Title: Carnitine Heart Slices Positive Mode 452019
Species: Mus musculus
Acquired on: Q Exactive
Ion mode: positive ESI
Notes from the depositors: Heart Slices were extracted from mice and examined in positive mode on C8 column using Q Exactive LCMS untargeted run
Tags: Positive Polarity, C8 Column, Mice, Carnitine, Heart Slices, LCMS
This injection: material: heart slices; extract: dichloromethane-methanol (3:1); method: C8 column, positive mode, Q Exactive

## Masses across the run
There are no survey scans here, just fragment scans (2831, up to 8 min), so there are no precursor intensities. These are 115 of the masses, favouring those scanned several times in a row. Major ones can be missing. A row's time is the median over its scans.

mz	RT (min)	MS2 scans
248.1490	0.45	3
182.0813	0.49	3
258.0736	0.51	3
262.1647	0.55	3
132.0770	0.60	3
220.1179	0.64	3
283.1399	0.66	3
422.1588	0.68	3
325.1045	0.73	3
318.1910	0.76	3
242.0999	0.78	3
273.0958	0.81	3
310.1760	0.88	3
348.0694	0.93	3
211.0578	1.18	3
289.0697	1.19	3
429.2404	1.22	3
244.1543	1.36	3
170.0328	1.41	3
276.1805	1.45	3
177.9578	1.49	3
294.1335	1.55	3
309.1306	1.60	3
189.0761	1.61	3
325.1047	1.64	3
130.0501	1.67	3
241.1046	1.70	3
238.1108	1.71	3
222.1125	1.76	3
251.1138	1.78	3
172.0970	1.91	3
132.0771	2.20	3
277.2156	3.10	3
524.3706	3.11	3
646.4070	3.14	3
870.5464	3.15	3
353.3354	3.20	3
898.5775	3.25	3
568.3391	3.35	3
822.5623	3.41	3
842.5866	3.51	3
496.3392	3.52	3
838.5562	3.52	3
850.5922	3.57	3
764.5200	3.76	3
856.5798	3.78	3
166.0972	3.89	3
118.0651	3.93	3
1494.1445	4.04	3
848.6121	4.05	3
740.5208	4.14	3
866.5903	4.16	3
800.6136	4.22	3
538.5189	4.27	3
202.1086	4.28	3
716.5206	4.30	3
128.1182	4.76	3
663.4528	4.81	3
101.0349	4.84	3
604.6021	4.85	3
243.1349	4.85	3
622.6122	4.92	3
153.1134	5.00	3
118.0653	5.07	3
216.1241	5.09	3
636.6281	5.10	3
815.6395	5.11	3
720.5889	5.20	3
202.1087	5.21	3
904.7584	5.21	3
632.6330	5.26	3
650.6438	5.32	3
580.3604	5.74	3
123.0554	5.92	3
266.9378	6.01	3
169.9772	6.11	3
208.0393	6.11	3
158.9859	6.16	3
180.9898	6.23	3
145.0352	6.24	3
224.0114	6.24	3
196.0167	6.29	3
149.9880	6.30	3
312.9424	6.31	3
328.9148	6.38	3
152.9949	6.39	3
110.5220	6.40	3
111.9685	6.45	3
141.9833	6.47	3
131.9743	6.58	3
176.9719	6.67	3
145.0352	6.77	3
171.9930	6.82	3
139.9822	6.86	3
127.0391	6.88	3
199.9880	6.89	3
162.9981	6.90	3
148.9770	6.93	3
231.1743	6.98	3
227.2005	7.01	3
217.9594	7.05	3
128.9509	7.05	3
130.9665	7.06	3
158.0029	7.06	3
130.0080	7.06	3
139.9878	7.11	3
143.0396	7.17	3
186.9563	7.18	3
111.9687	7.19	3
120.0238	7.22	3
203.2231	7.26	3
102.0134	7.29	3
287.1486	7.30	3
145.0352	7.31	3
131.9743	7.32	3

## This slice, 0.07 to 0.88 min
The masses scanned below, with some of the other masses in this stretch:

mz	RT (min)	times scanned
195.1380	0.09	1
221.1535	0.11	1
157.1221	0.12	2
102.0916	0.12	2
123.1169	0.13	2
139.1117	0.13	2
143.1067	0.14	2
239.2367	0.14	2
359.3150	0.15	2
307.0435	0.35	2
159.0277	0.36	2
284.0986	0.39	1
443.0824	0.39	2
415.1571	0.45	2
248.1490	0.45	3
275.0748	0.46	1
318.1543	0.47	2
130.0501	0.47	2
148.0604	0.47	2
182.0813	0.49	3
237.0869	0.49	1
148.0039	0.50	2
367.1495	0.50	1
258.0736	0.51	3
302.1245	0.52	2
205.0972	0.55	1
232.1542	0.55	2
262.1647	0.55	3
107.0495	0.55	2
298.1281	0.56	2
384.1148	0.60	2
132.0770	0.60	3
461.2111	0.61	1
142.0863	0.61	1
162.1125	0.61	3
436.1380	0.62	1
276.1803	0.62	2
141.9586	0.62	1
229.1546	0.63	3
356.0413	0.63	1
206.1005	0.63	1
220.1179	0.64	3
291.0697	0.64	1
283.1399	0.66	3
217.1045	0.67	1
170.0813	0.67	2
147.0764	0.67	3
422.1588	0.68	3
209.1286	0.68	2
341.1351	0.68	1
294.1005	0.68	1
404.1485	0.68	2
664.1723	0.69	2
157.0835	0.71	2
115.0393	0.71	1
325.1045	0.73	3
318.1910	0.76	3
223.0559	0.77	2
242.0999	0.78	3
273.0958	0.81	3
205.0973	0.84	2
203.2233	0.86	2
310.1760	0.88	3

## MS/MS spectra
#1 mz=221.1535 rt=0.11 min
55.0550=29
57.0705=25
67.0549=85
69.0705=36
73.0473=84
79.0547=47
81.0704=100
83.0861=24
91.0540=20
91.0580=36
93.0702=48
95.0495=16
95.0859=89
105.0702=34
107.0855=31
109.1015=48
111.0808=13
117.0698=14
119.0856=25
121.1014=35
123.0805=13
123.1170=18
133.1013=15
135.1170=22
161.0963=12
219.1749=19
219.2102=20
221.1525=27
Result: The ion is C14H21O2+. Estimated probability 0.98.
Annotated peaks: 221.1525 C14H21O2+ (precursor) | 161.0963 C11H13O+ | 135.1170 C10H15+ | 133.1013 C10H13+ | 123.1170 C9H15+ | 123.0805 C8H11O+ | 121.1014 C9H13+ | 119.0856 C9H11+ | 117.0698 C9H9+ | 111.0808 C7H11O+ | 109.1015 C8H13+ | 107.0855 C8H11+ | 105.0702 C8H9+ | 95.0859 C7H11+ | 95.0495 C6H7O+ | 93.0702 C7H9+ | 91.0540 C7H7+ | 83.0861 C6H11+ | 81.0704 C6H9+ | 79.0547 C6H7+ | 69.0705 C5H9+ | 67.0549 C5H7+ | 57.0705 C4H9+ | 55.0550 C4H7+

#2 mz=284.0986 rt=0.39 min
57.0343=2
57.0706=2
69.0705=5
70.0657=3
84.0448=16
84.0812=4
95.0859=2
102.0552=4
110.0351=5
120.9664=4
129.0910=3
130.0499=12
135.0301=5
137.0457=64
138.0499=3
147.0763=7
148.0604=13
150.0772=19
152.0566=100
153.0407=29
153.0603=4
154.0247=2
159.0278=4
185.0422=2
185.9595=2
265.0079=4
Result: Ion C10H14N5O5+, likely [M+H]+ of C10H13N5O5; structure open. Estimated probability 0.98. Likely class: Purine nucleosides.
Annotated peaks: 153.0407 C5H5N4O2+ | 152.0566 C5H6N5O+ | 148.0604 C5H10NO4+ | 147.0763 C5H11N2O3+ | 130.0499 C5H8NO3+ | 110.0351 C4H4N3O+ | 102.0552 C4H8NO2+ | 84.0812 C5H10N+ | 84.0448 C4H6NO+ | 69.0705 C5H9+
Candidates for C10H13N5O5 [M+H]+, with the chance of each: Guanosine, Nc1nc2c(ncn2C2OC(CO)C(O)C2O)c(=O)[nH]1, p=0.12 | O=c1[nH]c(NC2OCC(O)C(O)C2O)nc2nc[nH]c12, p=0.05 | Crotonoside, Nc1nc(O)nc2c1ncn2C1OC(CO)C(O)C1O, p=0.03 | something else, p=0.80

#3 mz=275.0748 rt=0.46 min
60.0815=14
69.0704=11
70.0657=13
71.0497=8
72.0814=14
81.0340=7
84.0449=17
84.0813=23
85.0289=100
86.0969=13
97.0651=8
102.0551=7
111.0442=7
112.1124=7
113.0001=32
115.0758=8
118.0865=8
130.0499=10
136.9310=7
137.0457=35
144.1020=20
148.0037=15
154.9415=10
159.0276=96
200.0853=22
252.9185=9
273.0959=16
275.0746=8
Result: Ion C10H12N4NaO4+, likely [M+Na]+ of C10H12N4O4; structure open. Estimated probability 0.95.
Annotated peaks: 275.0746 C10H12N4NaO4+ (precursor) | 159.0276 C5H4N4NaO+ | 137.0457 C5H5N4O+ | 130.0499 C5H8NO3+ | 115.0758 C6H11O2+ | 111.0442 C6H7O2+ | 102.0551 C4H8NO2+ | 97.0651 C6H9O+ | 85.0289 C4H5O2+ | 84.0813 C5H10N+ | 84.0449 C4H6NO+ | 81.0340 C5H5O+ | 72.0814 C4H10N+ | 71.0497 C4H7O+ | 70.0657 C4H8N+ | 69.0704 C5H9+
Candidates for C10H12N4O4 [M+Na]+, with the chance of each: Deoxyinosine, O=c1[nH]cnc2c1ncn2C1CC(O)C(CO)O1, p=0.31 | something else, p=0.69

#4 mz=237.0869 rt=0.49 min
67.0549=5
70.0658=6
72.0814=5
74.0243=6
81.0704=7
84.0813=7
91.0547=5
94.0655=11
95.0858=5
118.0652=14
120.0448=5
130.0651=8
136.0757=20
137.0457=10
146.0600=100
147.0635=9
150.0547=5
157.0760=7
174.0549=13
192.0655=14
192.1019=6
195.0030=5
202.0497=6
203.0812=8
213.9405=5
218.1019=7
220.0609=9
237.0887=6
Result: [M+H]+ of C11H12N2O4. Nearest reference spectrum Formylkynurenine, NC(CC(=O)c1ccccc1NC=O)C(=O)O; the fit is partial, so an isomer is as likely. Class: Organooxygen compounds.
Annotated peaks: 237.0887 C11H13N2O4+ (precursor) | 220.0609 C11H10NO4+ | 202.0497 C11H8NO3+ | 192.0655 C10H10NO3+ | 174.0549 C10H8NO2+ | 150.0547 C8H8NO2+ | 146.0600 C9H8NO+ | 136.0757 C8H10NO+ | 130.0651 C9H8N+ | 120.0448 C7H6NO+ | 118.0652 C8H8N+ | 94.0655 C6H8N+ | 91.0547 C7H7+ | 84.0813 C5H10N+ | 74.0243 C2H4NO2+ | 70.0658 C4H8N+

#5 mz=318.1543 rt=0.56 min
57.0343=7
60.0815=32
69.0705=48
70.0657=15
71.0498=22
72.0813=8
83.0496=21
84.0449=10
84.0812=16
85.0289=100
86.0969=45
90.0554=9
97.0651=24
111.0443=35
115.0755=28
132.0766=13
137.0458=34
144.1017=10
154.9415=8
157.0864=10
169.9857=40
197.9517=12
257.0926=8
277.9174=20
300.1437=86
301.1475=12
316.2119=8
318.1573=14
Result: Tentative composition C14H24NO7+. Estimated probability 0.69.
Annotated peaks: 318.1573 C14H24NO7+ (precursor) | 300.1437 C14H22NO6+ | 157.0864 C8H13O3+ | 144.1017 C7H14NO2+ | 137.0458 C4H9O5+ | 115.0755 C6H11O2+ | 111.0443 C6H7O2+ | 97.0651 C6H9O+ | 90.0554 C3H8NO2+ | 86.0969 C5H12N+ | 85.0289 C4H5O2+ | 84.0812 C5H10N+ | 84.0449 C4H6NO+ | 83.0496 C5H7O+ | 72.0813 C4H10N+ | 71.0498 C4H7O+ | 70.0657 C4H8N+ | 69.0705 C5H9+ | 60.0815 C3H10N+ | 57.0343 C3H5O+

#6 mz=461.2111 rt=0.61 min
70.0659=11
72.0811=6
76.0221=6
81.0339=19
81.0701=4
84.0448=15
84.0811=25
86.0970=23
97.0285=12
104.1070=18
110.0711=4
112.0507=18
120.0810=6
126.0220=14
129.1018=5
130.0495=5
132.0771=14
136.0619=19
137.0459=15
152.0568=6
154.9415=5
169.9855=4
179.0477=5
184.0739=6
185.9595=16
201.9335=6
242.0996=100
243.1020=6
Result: Tentative composition C18H34N2NaO10+. This ion alone may not settle the call. Estimated probability 0.53.
Annotated peaks: 242.0996 C9H17NNaO5+ | 152.0568 C4H10NO5+ | 130.0495 C5H8NO3+ | 129.1018 C6H13N2O+ | 120.0810 C8H10N+ | 104.1070 C5H14NO+ | 97.0285 C5H5O2+ | 86.0970 C5H12N+ | 84.0811 C5H10N+ | 84.0448 C4H6NO+ | 81.0701 C6H9+ | 81.0339 C5H5O+ | 72.0811 C4H10N+ | 70.0659 C4H8N+

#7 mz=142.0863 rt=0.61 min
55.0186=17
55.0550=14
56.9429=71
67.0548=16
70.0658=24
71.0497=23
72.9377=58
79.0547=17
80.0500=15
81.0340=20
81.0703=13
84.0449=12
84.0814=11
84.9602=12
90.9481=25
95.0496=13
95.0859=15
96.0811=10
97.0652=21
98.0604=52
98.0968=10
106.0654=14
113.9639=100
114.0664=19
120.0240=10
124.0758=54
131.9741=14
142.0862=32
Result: The ion is C7H12NO2+. Estimated probability 0.98.
Annotated peaks: 142.0862 C7H12NO2+ (precursor) | 124.0758 C7H10NO+ | 106.0654 C7H8N+ | 98.0968 C6H12N+ | 98.0604 C5H8NO+ | 97.0652 C6H9O+ | 96.0811 C6H10N+ | 95.0496 C6H7O+ | 84.0814 C5H10N+ | 84.0449 C4H6NO+ | 81.0703 C6H9+ | 81.0340 C5H5O+ | 80.0500 C5H6N+ | 79.0547 C6H7+ | 71.0497 C4H7O+ | 70.0658 C4H8N+ | 67.0548 C5H7+ | 55.0550 C4H7+ | 55.0186 C3H3O+

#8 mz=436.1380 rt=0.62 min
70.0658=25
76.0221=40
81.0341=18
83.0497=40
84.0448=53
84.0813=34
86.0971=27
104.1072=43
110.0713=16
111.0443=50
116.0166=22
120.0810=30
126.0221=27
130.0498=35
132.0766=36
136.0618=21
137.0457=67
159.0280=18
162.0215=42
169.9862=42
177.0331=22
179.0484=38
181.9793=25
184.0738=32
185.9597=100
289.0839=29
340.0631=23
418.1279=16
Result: Losses from the precursor: H2O to 418.1279. By mass alone: 130.0498 C5H8NO3+, 120.0810 C8H10N+, 111.0443 C6H7O2+, 110.0713 C5H8N3+, 104.1072 C5H14NO+, 86.0971 C5H12N+, 84.0813 C5H10N+, 84.0448 C4H6NO+, 83.0497 C5H7O+, 81.0341 C5H5O+, 70.0658 C4H8N+. Often a marker: 120.0810 (phenylalanine immonium), 110.0713 (histidine immonium), 104.1072 (choline); isomers are possible. Ranked ion formulas (unconfirmed): C19H23ClN5O5+ 0.19.

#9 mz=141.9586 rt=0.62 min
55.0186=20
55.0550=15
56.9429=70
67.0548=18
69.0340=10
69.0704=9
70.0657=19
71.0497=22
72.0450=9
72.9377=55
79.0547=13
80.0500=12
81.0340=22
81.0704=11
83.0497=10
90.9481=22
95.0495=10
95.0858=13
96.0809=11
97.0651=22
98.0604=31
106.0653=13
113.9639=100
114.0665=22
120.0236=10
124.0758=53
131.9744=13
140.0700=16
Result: Probably not a sample metabolite as such: iron adduct ion, FeC3H4NO2+. A better scan would help confirm this. Estimated probability 0.95.

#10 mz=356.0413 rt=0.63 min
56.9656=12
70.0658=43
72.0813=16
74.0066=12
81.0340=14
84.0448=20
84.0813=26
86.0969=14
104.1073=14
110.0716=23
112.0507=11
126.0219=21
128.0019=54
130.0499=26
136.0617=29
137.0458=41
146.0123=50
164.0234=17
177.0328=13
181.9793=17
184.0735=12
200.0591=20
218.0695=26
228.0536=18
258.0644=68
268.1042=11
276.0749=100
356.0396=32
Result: Losses from the precursor: H3PO4 to 258.0644. By mass alone: 130.0499 C5H8NO3+, 112.0507 C4H6N3O+, 110.0716 C5H8N3+, 104.1073 C5H14NO+, 86.0969 C5H12N+, 84.0813 C5H10N+, 84.0448 C4H6NO+, 81.0340 C5H5O+, 72.0813 C4H10N+, 70.0658 C4H8N+. Often a marker: 110.0716 (histidine immonium), 84.0813 (lysine or pipecolate immonium), 84.0448 (glutamate or glutamine fragment); isomers are possible.

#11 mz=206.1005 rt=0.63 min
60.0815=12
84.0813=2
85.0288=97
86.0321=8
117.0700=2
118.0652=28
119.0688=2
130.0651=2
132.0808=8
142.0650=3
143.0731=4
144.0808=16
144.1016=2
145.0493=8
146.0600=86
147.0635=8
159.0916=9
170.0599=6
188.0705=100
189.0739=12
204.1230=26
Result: [M+H]+ of C11H12N2O2, probably Tryptophan, NC(Cc1c[nH]c2ccccc12)C(=O)O. Estimated probability 0.76. Likely class: Indoles and derivatives. The selected precursor is its M+1 isotope peak.

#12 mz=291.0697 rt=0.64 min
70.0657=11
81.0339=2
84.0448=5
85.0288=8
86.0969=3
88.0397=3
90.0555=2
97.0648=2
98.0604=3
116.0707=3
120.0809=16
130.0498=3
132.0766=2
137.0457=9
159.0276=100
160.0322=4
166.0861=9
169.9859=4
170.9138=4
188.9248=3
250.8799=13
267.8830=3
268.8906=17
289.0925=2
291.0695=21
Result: [M+Na]+ of C10H12N4O5, probably Inosine, O=c1nc[nH]c2c1ncn2C1OC(CO)C(O)C1O. Estimated probability 0.80. Likely class: Purine nucleosides.
Annotated peaks: 291.0695 C10H12N4NaO5+ (precursor) | 166.0861 C9H12NO2+ | 159.0276 C5H4N4NaO+ | 120.0809 C8H10N+ | 85.0288 C4H5O2+ | 84.0448 C4H6NO+ | 70.0657 C4H8N+
Candidates for C10H12N4O5 [M+Na]+, with the chance of each: Inosine, O=c1nc[nH]c2c1ncn2C1OC(CO)C(O)C1O, p=0.80 | something else, p=0.20

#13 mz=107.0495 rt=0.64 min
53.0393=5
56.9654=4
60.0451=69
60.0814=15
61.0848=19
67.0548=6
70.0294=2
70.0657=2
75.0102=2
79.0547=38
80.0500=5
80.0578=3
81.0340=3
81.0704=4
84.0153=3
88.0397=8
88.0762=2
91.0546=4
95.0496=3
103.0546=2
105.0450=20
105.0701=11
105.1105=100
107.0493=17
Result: The ion is C7H7O+. May be an in-source fragment. Some main peaks are unassigned, so the spectrum may be mixed.

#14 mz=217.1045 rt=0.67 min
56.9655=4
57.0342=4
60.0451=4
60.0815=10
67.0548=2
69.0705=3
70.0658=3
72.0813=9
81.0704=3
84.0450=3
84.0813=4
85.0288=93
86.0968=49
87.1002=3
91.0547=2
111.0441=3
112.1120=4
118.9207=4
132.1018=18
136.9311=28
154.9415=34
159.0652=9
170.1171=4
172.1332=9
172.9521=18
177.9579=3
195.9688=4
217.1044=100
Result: By mass alone: 86.0968 C5H12N+, 72.0813 C4H10N+. Often a marker: 86.0968 (leucine or isoleucine immonium); isomers are possible.

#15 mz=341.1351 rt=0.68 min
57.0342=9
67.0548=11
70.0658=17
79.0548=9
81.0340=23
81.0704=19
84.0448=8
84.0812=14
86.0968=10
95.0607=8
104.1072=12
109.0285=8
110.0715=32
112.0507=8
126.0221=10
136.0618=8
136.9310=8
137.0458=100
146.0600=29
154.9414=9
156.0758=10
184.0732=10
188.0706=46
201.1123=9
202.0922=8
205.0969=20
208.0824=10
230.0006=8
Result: By mass alone: 112.0507 C4H6N3O+, 110.0715 C5H8N3+, 104.1072 C5H14NO+, 95.0607 C5H7N2+, 86.0968 C5H12N+, 84.0812 C5H10N+, 84.0448 C4H6NO+, 81.0704 C6H9+, 81.0340 C5H5O+, 79.0548 C6H7+, 70.0658 C4H8N+, 67.0548 C5H7+, 57.0342 C3H5O+. Often a marker: 110.0715 (histidine immonium), 70.0658 (proline immonium); isomers are possible. Ranked ion formulas (unconfirmed): C16H17N6O3+ 0.28.

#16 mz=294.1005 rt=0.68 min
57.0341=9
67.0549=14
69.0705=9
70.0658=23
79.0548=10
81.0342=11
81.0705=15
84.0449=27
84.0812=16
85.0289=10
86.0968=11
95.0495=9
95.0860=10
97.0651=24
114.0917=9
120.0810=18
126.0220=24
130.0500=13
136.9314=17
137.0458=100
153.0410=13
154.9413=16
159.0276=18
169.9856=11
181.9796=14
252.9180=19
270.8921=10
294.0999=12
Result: By mass alone: 130.0500 C5H8NO3+, 120.0810 C8H10N+, 114.0917 C6H12NO+, 97.0651 C6H9O+, 95.0860 C7H11+, 95.0495 C6H7O+, 86.0968 C5H12N+, 85.0289 C4H5O2+, 84.0812 C5H10N+, 84.0449 C4H6NO+, 81.0705 C6H9+, 81.0342 C5H5O+, 79.0548 C6H7+, 70.0658 C4H8N+, 69.0705 C5H9+, 67.0549 C5H7+, 57.0341 C3H5O+. Often a marker: 120.0810 (phenylalanine immonium), 84.0812 (lysine or pipecolate immonium), 84.0449 (glutamate or glutamine fragment); isomers are possible.

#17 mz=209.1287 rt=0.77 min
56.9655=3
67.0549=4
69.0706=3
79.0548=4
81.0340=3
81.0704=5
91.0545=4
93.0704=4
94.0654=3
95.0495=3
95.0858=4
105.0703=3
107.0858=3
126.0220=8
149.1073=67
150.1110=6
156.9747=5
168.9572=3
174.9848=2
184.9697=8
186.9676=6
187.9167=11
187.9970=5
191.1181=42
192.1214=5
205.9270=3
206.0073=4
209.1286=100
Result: The ion is C11H17N2O2+. Estimated probability 0.92.
Annotated peaks: 209.1286 C11H17N2O2+ (precursor) | 191.1181 C11H15N2O+ | 149.1073 C9H13N2+ | 107.0858 C8H11+ | 95.0858 C7H11+ | 93.0704 C7H9+ | 91.0545 C7H7+ | 81.0704 C6H9+ | 81.0340 C5H5O+ | 79.0548 C6H7+ | 67.0549 C5H7+

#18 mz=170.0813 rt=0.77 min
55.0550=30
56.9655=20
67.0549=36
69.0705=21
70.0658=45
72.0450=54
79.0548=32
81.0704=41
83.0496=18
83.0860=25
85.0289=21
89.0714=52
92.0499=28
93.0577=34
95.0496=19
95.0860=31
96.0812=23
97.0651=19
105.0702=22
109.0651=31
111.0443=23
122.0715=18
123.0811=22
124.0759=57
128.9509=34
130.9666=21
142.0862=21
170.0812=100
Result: The ion is C8H12NO3+. Estimated probability 0.94.
Annotated peaks: 170.0812 C8H12NO3+ (precursor) | 142.0862 C7H12NO2+ | 124.0759 C7H10NO+ | 111.0443 C6H7O2+ | 109.0651 C7H9O+ | 97.0651 C6H9O+ | 96.0812 C6H10N+ | 95.0860 C7H11+ | 95.0496 C6H7O+ | 93.0577 C6H7N+• | 92.0499 C6H6N+ | 85.0289 C4H5O2+ | 83.0860 C6H11+ | 83.0496 C5H7O+ | 81.0704 C6H9+ | 79.0548 C6H7+ | 72.0450 C3H6NO+ | 70.0658 C4H8N+ | 69.0705 C5H9+ | 67.0549 C5H7+ | 55.0550 C4H7+

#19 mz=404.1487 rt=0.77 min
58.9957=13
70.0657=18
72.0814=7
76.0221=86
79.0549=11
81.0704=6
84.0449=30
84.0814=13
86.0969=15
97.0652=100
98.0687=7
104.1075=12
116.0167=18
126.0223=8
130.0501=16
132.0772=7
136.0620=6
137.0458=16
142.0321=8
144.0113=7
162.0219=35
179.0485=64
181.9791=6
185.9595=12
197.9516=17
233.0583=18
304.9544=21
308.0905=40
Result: Ion C16H26N3O7S+, likely [M+H]+ of C16H25N3O7S; structure open. Estimated probability 0.93. Likely class: Carboxylic acids and derivatives.
Annotated peaks: 308.0905 C10H18N3O6S+ | 179.0485 C5H11N2O3S+ | 162.0219 C5H8NO3S+ | 144.0113 C5H6NO2S+ | 142.0321 C6H8NOS+ | 137.0458 C4H9O5+ | 132.0772 C4H10N3O2+ | 130.0501 C5H8NO3+ | 126.0223 C2H8NO3S+ | 116.0167 C4H6NOS+ | 104.1075 C5H14NO+ | 97.0652 C6H9O+ | 86.0969 C5H12N+ | 84.0814 C5H10N+ | 84.0449 C4H6NO+ | 81.0704 C6H9+ | 79.0549 C6H7+ | 76.0221 C2H6NS+ | 72.0814 C4H10N+ | 70.0657 C4H8N+ | 58.9957 C2H3S+

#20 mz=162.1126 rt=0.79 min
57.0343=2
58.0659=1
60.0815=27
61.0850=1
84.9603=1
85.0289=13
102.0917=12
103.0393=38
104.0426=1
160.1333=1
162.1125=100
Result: The ion is C7H16NO3+. Estimated probability 1.00.
Annotated peaks: 162.1125 C7H16NO3+ (precursor) | 103.0393 C4H7O3+ | 102.0917 C5H12NO+ | 85.0289 C4H5O2+ | 60.0815 C3H10N+ | 57.0343 C3H5O+

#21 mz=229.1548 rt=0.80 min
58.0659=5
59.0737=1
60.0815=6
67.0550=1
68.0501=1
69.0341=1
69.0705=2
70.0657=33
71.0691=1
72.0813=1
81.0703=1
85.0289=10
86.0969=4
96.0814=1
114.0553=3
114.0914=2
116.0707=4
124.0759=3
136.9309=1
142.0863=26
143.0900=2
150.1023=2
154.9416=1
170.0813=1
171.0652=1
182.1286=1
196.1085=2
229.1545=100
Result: The ion is C11H21N2O3+. Estimated probability 0.99.
Annotated peaks: 229.1545 C11H21N2O3+ (precursor) | 142.0863 C7H12NO2+ | 124.0759 C7H10NO+ | 116.0707 C5H10NO2+ | 114.0914 C6H12NO+ | 114.0553 C5H8NO2+ | 86.0969 C5H12N+ | 85.0289 C4H5O2+ | 70.0657 C4H8N+ | 69.0705 C5H9+ | 60.0815 C3H10N+ | 58.0659 C3H8N+

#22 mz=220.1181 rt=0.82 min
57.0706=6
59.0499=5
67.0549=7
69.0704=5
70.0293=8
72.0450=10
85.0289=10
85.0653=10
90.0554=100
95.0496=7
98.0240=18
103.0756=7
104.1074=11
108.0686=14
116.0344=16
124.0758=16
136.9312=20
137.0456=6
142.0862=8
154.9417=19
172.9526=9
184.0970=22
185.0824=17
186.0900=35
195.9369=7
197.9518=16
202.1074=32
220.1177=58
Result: The ion is C9H18NO5+. Estimated probability 1.00.
Annotated peaks: 220.1177 C9H18NO5+ (precursor) | 202.1074 C9H16NO4+ | 184.0970 C9H14NO3+ | 142.0862 C7H12NO2+ | 137.0456 C4H9O5+ | 124.0758 C7H10NO+ | 116.0344 C4H6NO3+ | 104.1074 C5H14NO+ | 103.0756 C5H11O2+ | 98.0240 C4H4NO2+ | 95.0496 C6H7O+ | 90.0554 C3H8NO2+ | 85.0653 C5H9O+ | 85.0289 C4H5O2+ | 72.0450 C3H6NO+ | 70.0293 C3H4NO+ | 69.0704 C5H9+ | 67.0549 C5H7+ | 59.0499 C3H7O+ | 57.0706 C4H9+

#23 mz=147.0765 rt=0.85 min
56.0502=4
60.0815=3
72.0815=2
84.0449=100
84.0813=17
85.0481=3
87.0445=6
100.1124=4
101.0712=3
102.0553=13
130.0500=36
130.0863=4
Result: C5H10N2O3, seen as [M+H]+. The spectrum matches Glutamine, N=C(O)CCC(N)C(=O)O (MSI level 2). Belongs to Organic acids and derivatives / Carboxylic acids and derivatives.
Annotated peaks: 130.0500 C5H8NO3+ | 102.0553 C4H8NO2+ | 101.0712 C4H9N2O+ | 84.0449 C4H6NO+ | 56.0502 C3H6N+

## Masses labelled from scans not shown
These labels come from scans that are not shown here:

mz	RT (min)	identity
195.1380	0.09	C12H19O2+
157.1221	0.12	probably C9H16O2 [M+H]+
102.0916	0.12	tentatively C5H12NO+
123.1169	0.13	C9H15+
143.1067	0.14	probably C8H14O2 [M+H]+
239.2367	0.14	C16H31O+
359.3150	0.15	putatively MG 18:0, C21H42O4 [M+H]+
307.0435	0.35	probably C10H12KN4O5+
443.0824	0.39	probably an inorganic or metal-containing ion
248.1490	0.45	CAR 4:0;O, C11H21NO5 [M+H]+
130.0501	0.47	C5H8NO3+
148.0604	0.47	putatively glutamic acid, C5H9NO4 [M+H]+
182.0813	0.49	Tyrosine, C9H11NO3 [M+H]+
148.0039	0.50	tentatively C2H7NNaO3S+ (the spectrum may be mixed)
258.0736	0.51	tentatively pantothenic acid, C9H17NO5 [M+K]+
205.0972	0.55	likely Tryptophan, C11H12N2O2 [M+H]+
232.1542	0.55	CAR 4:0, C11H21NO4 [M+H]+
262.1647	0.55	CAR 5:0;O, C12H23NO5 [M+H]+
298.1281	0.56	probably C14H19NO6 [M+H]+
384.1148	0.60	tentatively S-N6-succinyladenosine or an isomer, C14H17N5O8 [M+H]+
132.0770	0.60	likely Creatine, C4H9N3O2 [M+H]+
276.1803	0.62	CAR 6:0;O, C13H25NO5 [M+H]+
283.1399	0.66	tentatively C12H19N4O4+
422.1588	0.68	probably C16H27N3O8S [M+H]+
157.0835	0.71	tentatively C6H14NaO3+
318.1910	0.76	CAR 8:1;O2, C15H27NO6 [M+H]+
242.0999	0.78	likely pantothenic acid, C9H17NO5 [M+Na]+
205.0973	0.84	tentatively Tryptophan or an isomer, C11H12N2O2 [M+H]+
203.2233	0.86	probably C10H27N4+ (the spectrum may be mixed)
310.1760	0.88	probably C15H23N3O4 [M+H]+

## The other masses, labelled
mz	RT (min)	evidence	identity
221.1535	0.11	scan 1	C14H21O2+
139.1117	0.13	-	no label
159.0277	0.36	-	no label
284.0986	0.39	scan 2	probably C10H13N5O5 [M+H]+
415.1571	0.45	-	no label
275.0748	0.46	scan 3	probably C10H12N4O4 [M+Na]+
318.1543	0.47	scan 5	tentatively C14H24NO7+
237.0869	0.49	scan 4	tentatively Formylkynurenine or an isomer, C11H12N2O4 [M+H]+
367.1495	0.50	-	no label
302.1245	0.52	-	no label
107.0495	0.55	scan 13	probably C7H7O+ (the spectrum may be mixed)
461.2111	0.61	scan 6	tentatively C18H34N2NaO10+
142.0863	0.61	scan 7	C7H12NO2+
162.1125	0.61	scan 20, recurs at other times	C7H16NO3+ (perhaps background, or a peak's tail)
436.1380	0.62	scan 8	no label
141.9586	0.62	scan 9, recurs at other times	probably an iron adduct ion (perhaps background, or a peak's tail)
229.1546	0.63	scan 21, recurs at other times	C11H21N2O3+ (perhaps background, or a peak's tail)
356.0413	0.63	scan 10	no label
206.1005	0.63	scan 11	perhaps an isotope peak of C11H13N2O2+
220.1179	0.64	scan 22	C9H18NO5+
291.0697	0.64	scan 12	likely Inosine, C10H12N4O5 [M+Na]+
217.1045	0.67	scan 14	no label
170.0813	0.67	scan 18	C8H12NO3+
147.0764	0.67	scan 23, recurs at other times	putatively Glutamine, C5H10N2O3 [M+H]+ (perhaps background, or a peak's tail)
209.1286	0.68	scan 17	C11H17N2O2+
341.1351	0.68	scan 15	no label
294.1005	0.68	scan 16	no label
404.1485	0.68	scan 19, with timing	probably [M+H-H2O]+ of the molecule that gives 422.1588 (C16H27N3O8S)
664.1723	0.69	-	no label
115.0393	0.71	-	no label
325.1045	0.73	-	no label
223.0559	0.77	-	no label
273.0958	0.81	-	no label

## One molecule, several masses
- At 0.68 min, 2 masses probably come from one molecule, C16H27N3O8S: 422.1588 [M+H]+ and 404.1485 [M+H-H2O]+.